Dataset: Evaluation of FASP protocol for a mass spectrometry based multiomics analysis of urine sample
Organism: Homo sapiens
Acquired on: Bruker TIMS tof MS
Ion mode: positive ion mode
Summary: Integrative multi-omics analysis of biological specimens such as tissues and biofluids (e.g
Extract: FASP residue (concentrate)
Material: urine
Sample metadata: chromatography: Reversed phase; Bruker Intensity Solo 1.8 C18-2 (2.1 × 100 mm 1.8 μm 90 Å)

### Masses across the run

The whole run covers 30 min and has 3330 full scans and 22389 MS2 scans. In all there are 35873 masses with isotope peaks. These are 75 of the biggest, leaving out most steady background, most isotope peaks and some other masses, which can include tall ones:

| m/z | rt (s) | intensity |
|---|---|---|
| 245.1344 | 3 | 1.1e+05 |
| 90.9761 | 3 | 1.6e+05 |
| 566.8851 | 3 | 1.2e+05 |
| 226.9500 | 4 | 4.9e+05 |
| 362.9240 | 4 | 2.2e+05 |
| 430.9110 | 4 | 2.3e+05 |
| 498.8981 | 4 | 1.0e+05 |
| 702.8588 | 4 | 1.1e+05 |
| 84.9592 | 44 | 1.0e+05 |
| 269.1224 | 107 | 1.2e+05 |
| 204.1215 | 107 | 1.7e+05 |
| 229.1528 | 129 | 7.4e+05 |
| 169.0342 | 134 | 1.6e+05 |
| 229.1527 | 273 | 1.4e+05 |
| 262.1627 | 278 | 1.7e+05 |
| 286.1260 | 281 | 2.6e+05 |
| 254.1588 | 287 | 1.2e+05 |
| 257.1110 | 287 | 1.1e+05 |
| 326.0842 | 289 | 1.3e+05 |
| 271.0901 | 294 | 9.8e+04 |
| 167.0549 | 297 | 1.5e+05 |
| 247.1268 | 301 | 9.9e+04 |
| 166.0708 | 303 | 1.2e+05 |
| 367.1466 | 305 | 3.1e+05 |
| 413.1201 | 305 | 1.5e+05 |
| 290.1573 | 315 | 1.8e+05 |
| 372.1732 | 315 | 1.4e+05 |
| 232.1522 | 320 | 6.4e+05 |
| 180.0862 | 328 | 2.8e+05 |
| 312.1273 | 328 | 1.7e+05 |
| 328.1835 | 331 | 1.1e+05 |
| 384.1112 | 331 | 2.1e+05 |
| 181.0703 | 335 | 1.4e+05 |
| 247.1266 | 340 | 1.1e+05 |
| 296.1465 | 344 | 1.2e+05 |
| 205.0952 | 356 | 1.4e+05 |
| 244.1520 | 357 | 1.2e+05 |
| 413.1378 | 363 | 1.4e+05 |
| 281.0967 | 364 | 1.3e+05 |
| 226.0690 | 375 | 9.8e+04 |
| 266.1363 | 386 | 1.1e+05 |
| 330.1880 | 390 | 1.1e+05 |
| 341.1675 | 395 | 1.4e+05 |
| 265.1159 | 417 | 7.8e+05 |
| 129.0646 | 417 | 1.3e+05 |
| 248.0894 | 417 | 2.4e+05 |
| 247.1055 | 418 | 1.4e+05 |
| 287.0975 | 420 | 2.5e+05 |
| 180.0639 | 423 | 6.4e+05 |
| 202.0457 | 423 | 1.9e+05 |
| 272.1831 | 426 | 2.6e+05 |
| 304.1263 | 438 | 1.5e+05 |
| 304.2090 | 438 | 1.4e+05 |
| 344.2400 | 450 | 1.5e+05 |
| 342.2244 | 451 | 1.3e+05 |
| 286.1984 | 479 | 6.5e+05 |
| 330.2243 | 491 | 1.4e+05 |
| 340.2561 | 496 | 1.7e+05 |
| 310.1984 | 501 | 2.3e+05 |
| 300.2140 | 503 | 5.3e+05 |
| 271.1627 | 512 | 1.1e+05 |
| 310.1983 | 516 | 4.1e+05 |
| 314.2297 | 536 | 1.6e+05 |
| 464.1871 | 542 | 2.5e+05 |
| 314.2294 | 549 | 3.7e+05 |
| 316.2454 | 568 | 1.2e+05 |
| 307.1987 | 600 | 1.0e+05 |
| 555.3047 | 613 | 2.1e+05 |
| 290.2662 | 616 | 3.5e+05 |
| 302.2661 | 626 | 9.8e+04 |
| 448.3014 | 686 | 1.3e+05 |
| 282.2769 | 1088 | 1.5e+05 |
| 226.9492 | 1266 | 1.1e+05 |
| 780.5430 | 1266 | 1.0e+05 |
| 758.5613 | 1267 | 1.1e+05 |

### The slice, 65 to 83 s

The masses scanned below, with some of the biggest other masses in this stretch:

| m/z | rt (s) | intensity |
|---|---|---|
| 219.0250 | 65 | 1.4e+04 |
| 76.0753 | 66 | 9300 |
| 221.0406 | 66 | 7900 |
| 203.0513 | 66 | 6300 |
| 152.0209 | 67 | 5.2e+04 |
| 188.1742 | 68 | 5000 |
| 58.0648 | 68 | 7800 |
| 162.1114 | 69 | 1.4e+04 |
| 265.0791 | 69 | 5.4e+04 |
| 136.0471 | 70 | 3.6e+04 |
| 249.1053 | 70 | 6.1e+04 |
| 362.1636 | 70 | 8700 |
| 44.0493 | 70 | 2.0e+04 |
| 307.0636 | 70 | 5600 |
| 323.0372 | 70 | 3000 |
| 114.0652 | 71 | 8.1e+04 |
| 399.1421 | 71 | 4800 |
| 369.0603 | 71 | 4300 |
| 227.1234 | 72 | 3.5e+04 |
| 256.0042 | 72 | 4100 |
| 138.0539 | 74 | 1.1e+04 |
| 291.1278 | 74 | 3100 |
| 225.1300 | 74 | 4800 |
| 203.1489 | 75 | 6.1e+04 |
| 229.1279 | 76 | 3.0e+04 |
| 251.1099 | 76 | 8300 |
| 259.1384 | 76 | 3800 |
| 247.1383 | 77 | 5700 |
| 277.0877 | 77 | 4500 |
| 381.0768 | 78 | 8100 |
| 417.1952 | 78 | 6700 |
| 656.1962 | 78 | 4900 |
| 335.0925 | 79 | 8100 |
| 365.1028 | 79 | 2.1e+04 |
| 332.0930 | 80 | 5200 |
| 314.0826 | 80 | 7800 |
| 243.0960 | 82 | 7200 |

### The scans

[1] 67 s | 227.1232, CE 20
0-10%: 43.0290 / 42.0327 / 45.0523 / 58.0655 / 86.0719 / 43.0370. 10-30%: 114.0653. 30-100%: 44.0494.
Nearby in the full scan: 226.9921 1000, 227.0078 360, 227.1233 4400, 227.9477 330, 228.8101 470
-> Best ion formula, uncertain: C8H15N6O2+. Estimated probability 0.86.
Assigned peaks: 114.0653 = C4H8N3O+ (loss of C4H7N3O); 44.0494 = C2H6N+ (loss of C6H9N5O2)

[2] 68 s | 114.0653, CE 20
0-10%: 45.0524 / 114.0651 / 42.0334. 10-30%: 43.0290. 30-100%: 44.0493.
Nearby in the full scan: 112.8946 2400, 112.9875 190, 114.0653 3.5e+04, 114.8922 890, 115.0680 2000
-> Ion formula C4H8N3O+; adduct and structure open. Possibly formed in the source. Estimated probability 1.00.
Assigned peaks: 114.0651 = C4H8N3O+ (precursor); 44.0493 = C2H6N+ (loss of C2H2N2O)

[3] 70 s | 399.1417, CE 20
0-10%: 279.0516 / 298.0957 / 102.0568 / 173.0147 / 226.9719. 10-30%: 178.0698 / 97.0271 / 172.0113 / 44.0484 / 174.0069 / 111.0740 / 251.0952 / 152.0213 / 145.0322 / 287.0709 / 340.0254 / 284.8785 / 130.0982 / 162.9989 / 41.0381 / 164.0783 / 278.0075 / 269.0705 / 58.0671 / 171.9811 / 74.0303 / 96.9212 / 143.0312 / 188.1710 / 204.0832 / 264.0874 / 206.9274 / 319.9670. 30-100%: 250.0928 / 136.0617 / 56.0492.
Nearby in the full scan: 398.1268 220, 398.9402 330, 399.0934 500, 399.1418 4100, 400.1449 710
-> Best ion formula, uncertain: C15H23N6O5S+. Estimated probability 0.90. Class: 5'-deoxyribonucleosides.
Assigned peaks: 287.0709 = C14H13N3O2S+•; 264.0874 = C10H18NO5S+ (loss of C5H5N5); 250.0928 = C12H14N2O4+•; 204.0832 = C12H14NS+ (loss of C3H9N5O5); 178.0698 = C6H12NO5+; 173.0147 = C9H5N2S+; 171.9811 = C6H4O4S+•; 152.0213 = C6H4N2O3+•; 143.0312 = C4H5N3O3+•; 136.0617 = C5H6N5+; 97.0271 = C5H5O2+; 56.0492 = C3H6N+; 44.0484 = C2H6N+; 41.0381 = C3H5+

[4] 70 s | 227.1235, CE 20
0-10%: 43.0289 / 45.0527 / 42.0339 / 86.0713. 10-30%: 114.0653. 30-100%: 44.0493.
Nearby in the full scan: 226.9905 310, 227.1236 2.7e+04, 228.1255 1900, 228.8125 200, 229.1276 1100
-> Comes out with scan 2, and together they fit one molecule, C4H7N3O, as [M+H]+ there and [2M+H]+ here. So this ion is probably C8H15N6O2+.
Assigned peaks: 114.0653 = C4H8N3O+ (loss of C4H7N3O); 44.0493 = C2H6N+ (loss of C6H9N5O2)

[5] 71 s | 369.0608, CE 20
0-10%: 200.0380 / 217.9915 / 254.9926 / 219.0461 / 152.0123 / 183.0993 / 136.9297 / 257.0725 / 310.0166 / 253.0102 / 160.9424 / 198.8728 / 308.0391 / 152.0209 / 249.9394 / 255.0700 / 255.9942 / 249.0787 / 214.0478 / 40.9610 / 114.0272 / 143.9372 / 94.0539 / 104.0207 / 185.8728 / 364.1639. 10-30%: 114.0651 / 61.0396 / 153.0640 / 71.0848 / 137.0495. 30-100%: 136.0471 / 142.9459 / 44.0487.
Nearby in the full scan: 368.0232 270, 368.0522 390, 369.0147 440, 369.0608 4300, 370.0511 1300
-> Small ions: 114.0651 C4H8N3O+, 71.0848 C5H11+, 44.0487 C2H6N+.

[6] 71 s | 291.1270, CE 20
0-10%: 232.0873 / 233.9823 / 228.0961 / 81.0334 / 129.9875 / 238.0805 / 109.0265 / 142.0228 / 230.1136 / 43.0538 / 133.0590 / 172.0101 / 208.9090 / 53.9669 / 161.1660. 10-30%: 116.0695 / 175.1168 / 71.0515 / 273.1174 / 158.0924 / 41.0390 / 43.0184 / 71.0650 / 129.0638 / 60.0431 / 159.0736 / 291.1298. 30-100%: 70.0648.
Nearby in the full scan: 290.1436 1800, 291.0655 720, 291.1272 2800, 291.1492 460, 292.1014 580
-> Tentatively Argininosuccinic acid, N=C(NCCCC(N)C(=O)O)NC(CC(=O)O)C(=O)O (C10H18N4O6, [M+H]+). Estimated probability 0.56.
Assigned peaks: 291.1298 = C10H19N4O6+ (precursor); 273.1174 = C10H17N4O5+ (loss of H2O); 238.0805 = C10H12N3O4+ (loss of 2 H2O + NH3); 228.0961 = C9H14N3O4+ (loss of CH5NO2); 175.1168 = C6H15N4O2+ (loss of C4H4O4); 142.0228 = C4H4N3O3+ (loss of C6H15NO3); 133.0590 = C4H9N2O3+ (loss of C6H10N2O3); 116.0695 = C5H10NO2+ (loss of C5H9N3O4); 81.0334 = C5H5O+; 70.0648 = C4H8N+; 60.0431 = C2H6NO+; 43.0538 = C3H7+; 43.0184 = C2H3O+; 41.0390 = C3H5+
Ranked candidates for C10H18N4O6 [M+H]+: Argininosuccinic acid, N=C(NCCCC(N)C(=O)O)NC(CC(=O)O)C(=O)O (0.62); something else (0.38)

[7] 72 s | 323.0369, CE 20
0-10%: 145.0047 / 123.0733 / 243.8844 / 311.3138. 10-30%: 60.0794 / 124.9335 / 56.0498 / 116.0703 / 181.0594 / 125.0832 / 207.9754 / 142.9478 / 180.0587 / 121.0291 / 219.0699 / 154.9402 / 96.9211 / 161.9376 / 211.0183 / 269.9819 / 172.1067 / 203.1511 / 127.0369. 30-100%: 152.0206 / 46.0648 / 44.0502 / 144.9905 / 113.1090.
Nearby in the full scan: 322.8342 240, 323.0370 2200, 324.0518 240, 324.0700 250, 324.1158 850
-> Small ions: 116.0703 C5H10NO2+, 46.0648 C2H8N+.

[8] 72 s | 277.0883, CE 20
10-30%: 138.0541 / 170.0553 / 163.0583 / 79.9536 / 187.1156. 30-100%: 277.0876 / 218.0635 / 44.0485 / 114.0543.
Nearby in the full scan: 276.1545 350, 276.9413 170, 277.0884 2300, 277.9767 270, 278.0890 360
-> Small ions: 138.0541 C7H8NO2+, 114.0543 C5H8NO2+.

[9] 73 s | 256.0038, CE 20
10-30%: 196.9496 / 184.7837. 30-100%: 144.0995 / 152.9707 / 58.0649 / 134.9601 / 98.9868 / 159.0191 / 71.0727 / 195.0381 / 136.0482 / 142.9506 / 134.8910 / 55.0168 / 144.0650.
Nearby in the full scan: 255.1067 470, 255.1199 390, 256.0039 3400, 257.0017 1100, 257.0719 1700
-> No annotation.

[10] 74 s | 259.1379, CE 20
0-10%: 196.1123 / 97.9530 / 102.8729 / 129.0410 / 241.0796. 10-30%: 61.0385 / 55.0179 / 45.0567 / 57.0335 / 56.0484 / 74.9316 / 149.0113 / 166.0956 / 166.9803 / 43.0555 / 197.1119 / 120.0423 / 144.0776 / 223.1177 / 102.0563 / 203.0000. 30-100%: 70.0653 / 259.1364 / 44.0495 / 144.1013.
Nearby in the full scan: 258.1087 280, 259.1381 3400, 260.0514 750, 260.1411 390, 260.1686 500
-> Neutral losses: 2 H2O to 223.1177. Small ions: 144.1013 C7H14NO2+, 57.0335 C3H5O+, 55.0179 C3H3O+, 44.0495 C2H6N+.

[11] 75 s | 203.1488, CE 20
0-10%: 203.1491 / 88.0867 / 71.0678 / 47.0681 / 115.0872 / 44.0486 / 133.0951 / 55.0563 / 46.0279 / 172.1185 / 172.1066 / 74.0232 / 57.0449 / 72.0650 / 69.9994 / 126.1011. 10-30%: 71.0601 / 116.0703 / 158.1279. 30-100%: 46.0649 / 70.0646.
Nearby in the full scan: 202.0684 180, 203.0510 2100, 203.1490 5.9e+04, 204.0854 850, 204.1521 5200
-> Ion formula C8H19N4O2+; adduct and structure open. Estimated probability 1.00. Class: Carboxylic acids and derivatives.
Assigned peaks: 203.1491 = C8H19N4O2+ (precursor); 158.1279 = C7H16N3O+ (loss of CH3NO); 116.0703 = C5H10NO2+ (loss of C3H9N3); 88.0867 = C3H10N3+ (loss of C5H9NO2); 71.0601 = C3H7N2+ (loss of C5H12N2O2); 70.0646 = C4H8N+ (loss of C4H11N3O2); 46.0649 = C2H8N+ (loss of C6H11N3O2); 44.0486 = C2H6N+ (loss of C6H13N3O2)

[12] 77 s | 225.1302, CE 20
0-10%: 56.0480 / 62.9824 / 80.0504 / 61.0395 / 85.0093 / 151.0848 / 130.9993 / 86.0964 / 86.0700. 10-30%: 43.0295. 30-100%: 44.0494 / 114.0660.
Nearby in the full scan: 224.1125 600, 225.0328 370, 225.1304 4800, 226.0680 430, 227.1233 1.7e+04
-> Ion C8H18N4NaO2+, likely [M+Na]+ of C8H18N4O2; structure open. Estimated probability 0.90. Class: Carboxylic acids and derivatives. This ion alone may not settle the call.
Assigned peaks: 151.0848 = C8H11N2O+; 114.0660 = C4H8N3O+ (loss of C4H10NNaO); 44.0494 = C2H6N+ (loss of C6H12N3NaO2)

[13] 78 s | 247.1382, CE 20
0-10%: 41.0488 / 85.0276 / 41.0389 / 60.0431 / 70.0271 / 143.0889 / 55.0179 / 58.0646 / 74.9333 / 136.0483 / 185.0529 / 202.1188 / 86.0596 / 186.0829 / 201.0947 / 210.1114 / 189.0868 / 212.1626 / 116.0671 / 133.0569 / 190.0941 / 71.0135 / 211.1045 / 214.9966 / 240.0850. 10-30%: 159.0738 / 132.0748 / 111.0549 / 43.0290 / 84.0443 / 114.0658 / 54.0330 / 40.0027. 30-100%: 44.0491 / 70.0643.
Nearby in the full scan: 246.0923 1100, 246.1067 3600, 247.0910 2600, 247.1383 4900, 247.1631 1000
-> Best ion formula, uncertain: C9H19N4O4+. This ion alone may not settle the call. Estimated probability 0.80. The spectrum may be mixed.
Assigned peaks: 132.0748 = C4H10N3O2+ (loss of C5H9NO2); 114.0658 = C4H8N3O+ (loss of C5H11NO3); 111.0549 = C5H7N2O+ (loss of C4H12N2O3); 86.0596 = C4H8NO+ (loss of C5H11N3O3); 85.0276 = C4H5O2+ (loss of C5H14N4O2); 84.0443 = C4H6NO+ (loss of C5H13N3O3); 70.0643 = C4H8N+ (loss of C5H11N3O4); 60.0431 = C2H6NO+ (loss of C7H13N3O3); 58.0646 = C3H8N+ (loss of C6H11N3O4); 55.0179 = C3H3O+ (loss of C6H16N4O3); 54.0330 = C3H4N+ (loss of C6H15N3O4); 44.0491 = C2H6N+; 41.0389 = C3H5+

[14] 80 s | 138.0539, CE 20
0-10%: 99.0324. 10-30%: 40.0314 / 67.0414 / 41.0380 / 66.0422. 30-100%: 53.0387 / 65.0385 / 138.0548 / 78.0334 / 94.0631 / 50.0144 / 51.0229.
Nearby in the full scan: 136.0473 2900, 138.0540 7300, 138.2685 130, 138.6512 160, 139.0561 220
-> Ion formula C7H8NO2+; adduct and structure open. Estimated probability 1.00. Class: Pyridines and derivatives.
Assigned peaks: 138.0548 = C7H8NO2+ (precursor); 78.0334 = C5H4N+ (loss of C2H4O2); 65.0385 = C5H5+ (loss of C2H3NO2); 53.0387 = C4H5+ (loss of C3H3NO2); 51.0229 = C4H3+ (loss of C3H5NO2); 50.0144 = C4H2+•; 41.0380 = C3H5+ (loss of C4H3NO2)

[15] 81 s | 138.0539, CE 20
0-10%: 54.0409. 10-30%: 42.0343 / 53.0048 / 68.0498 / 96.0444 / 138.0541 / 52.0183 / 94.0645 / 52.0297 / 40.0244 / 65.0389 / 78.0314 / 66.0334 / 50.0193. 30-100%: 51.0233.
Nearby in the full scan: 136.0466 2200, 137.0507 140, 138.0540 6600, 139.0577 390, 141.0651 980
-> Ion formula C7H8NO2+; adduct and structure open. Estimated probability 1.00. Class: Pyridines and derivatives. Possibly formed in the source.
Assigned peaks: 138.0541 = C7H8NO2+ (precursor); 96.0444 = C5H6NO+ (loss of C2H2O); 94.0645 = C6H8N+ (loss of CO2); 68.0498 = C4H6N+ (loss of C3H2O2); 66.0334 = C4H4N+ (loss of C3H4O2); 65.0389 = C5H5+ (loss of C2H3NO2); 52.0183 = C3H2N+ (loss of C4H6O2); 51.0233 = C4H3+ (loss of C3H5NO2); 42.0343 = C2H4N+ (loss of C5H4O2)

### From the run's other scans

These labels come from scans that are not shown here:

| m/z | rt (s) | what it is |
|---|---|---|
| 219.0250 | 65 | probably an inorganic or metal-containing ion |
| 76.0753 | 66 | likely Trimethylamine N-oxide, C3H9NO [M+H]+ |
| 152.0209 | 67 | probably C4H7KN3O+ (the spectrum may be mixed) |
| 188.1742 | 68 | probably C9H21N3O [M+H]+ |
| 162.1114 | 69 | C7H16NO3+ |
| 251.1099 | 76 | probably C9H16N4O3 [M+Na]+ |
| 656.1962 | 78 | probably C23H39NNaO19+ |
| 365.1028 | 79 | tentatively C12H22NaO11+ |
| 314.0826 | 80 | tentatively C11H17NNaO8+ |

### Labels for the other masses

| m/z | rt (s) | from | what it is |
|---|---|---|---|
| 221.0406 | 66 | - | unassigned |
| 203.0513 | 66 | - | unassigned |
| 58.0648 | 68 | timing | probably [M+H-H2O]+ of the molecule that gives 76.0753 (likely Trimethylamine N-oxide) |
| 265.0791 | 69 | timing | probably [2M+K]+ of the molecule that gives 114.0652 (C4H7N3O) |
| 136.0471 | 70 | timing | probably [M+Na]+ of the molecule that gives 114.0652 (C4H7N3O) |
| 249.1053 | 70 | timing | probably [2M+Na]+ of the molecule that gives 114.0652 (C4H7N3O) |
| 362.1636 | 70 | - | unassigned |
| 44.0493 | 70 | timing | probably an in-source fragment of the molecule that gives 114.0652 (C4H7N3O) |
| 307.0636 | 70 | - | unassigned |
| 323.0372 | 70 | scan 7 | unassigned |
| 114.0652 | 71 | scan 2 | C4H8N3O+, which with 136.0471, 227.1234, 249.1053, 265.0791 and 44.0493 fits [M+H]+ of C4H7N3O |
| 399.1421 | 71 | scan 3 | tentatively C15H23N6O5S+ |
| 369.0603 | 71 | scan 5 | unassigned |
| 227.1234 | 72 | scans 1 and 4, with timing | probably [2M+H]+ of the molecule that gives 114.0652 (C4H7N3O) |
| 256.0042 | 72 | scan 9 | unassigned |
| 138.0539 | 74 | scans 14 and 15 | C7H8NO2+ |
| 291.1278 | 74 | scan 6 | tentatively Argininosuccinic acid, C10H18N4O6 [M+H]+ |
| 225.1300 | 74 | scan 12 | probably C8H18N4O2 [M+Na]+ |
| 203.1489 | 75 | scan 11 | C8H19N4O2+ |
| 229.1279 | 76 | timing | probably [M+H]+ of the molecule that gives 251.1099 (C9H16N4O3) |
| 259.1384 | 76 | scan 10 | unassigned |
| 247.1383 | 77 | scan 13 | tentatively C9H19N4O4+ (the spectrum may be mixed) |
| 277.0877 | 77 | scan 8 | unassigned |
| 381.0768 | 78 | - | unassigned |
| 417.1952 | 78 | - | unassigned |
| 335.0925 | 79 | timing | probably [M+2Na-H]+ of the molecule that gives 291.1278 (tentatively Argininosuccinic acid) |
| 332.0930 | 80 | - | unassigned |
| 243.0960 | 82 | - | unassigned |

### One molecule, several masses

- At 66 s, 2 masses probably come from one molecule, likely Trimethylamine N-oxide (C3H9NO): 76.0753 [M+H]+ and 58.0648 [M+H-H2O]+.
- At 71 s, 6 masses probably come from one molecule, C4H7N3O: 114.0652 [M+H]+, 136.0471 [M+Na]+, 227.1234 [2M+H]+, 249.1053 [2M+Na]+, 265.0791 [2M+K]+ and 44.0493 fragment.
- At 74 s, 2 masses probably come from one molecule, tentatively Argininosuccinic acid (C10H18N4O6): 291.1278 [M+H]+ and 335.0925 [M+2Na-H]+.
- At 76 s, 2 masses probably come from one molecule, C9H16N4O3: 251.1099 [M+Na]+ and 229.1279 [M+H]+.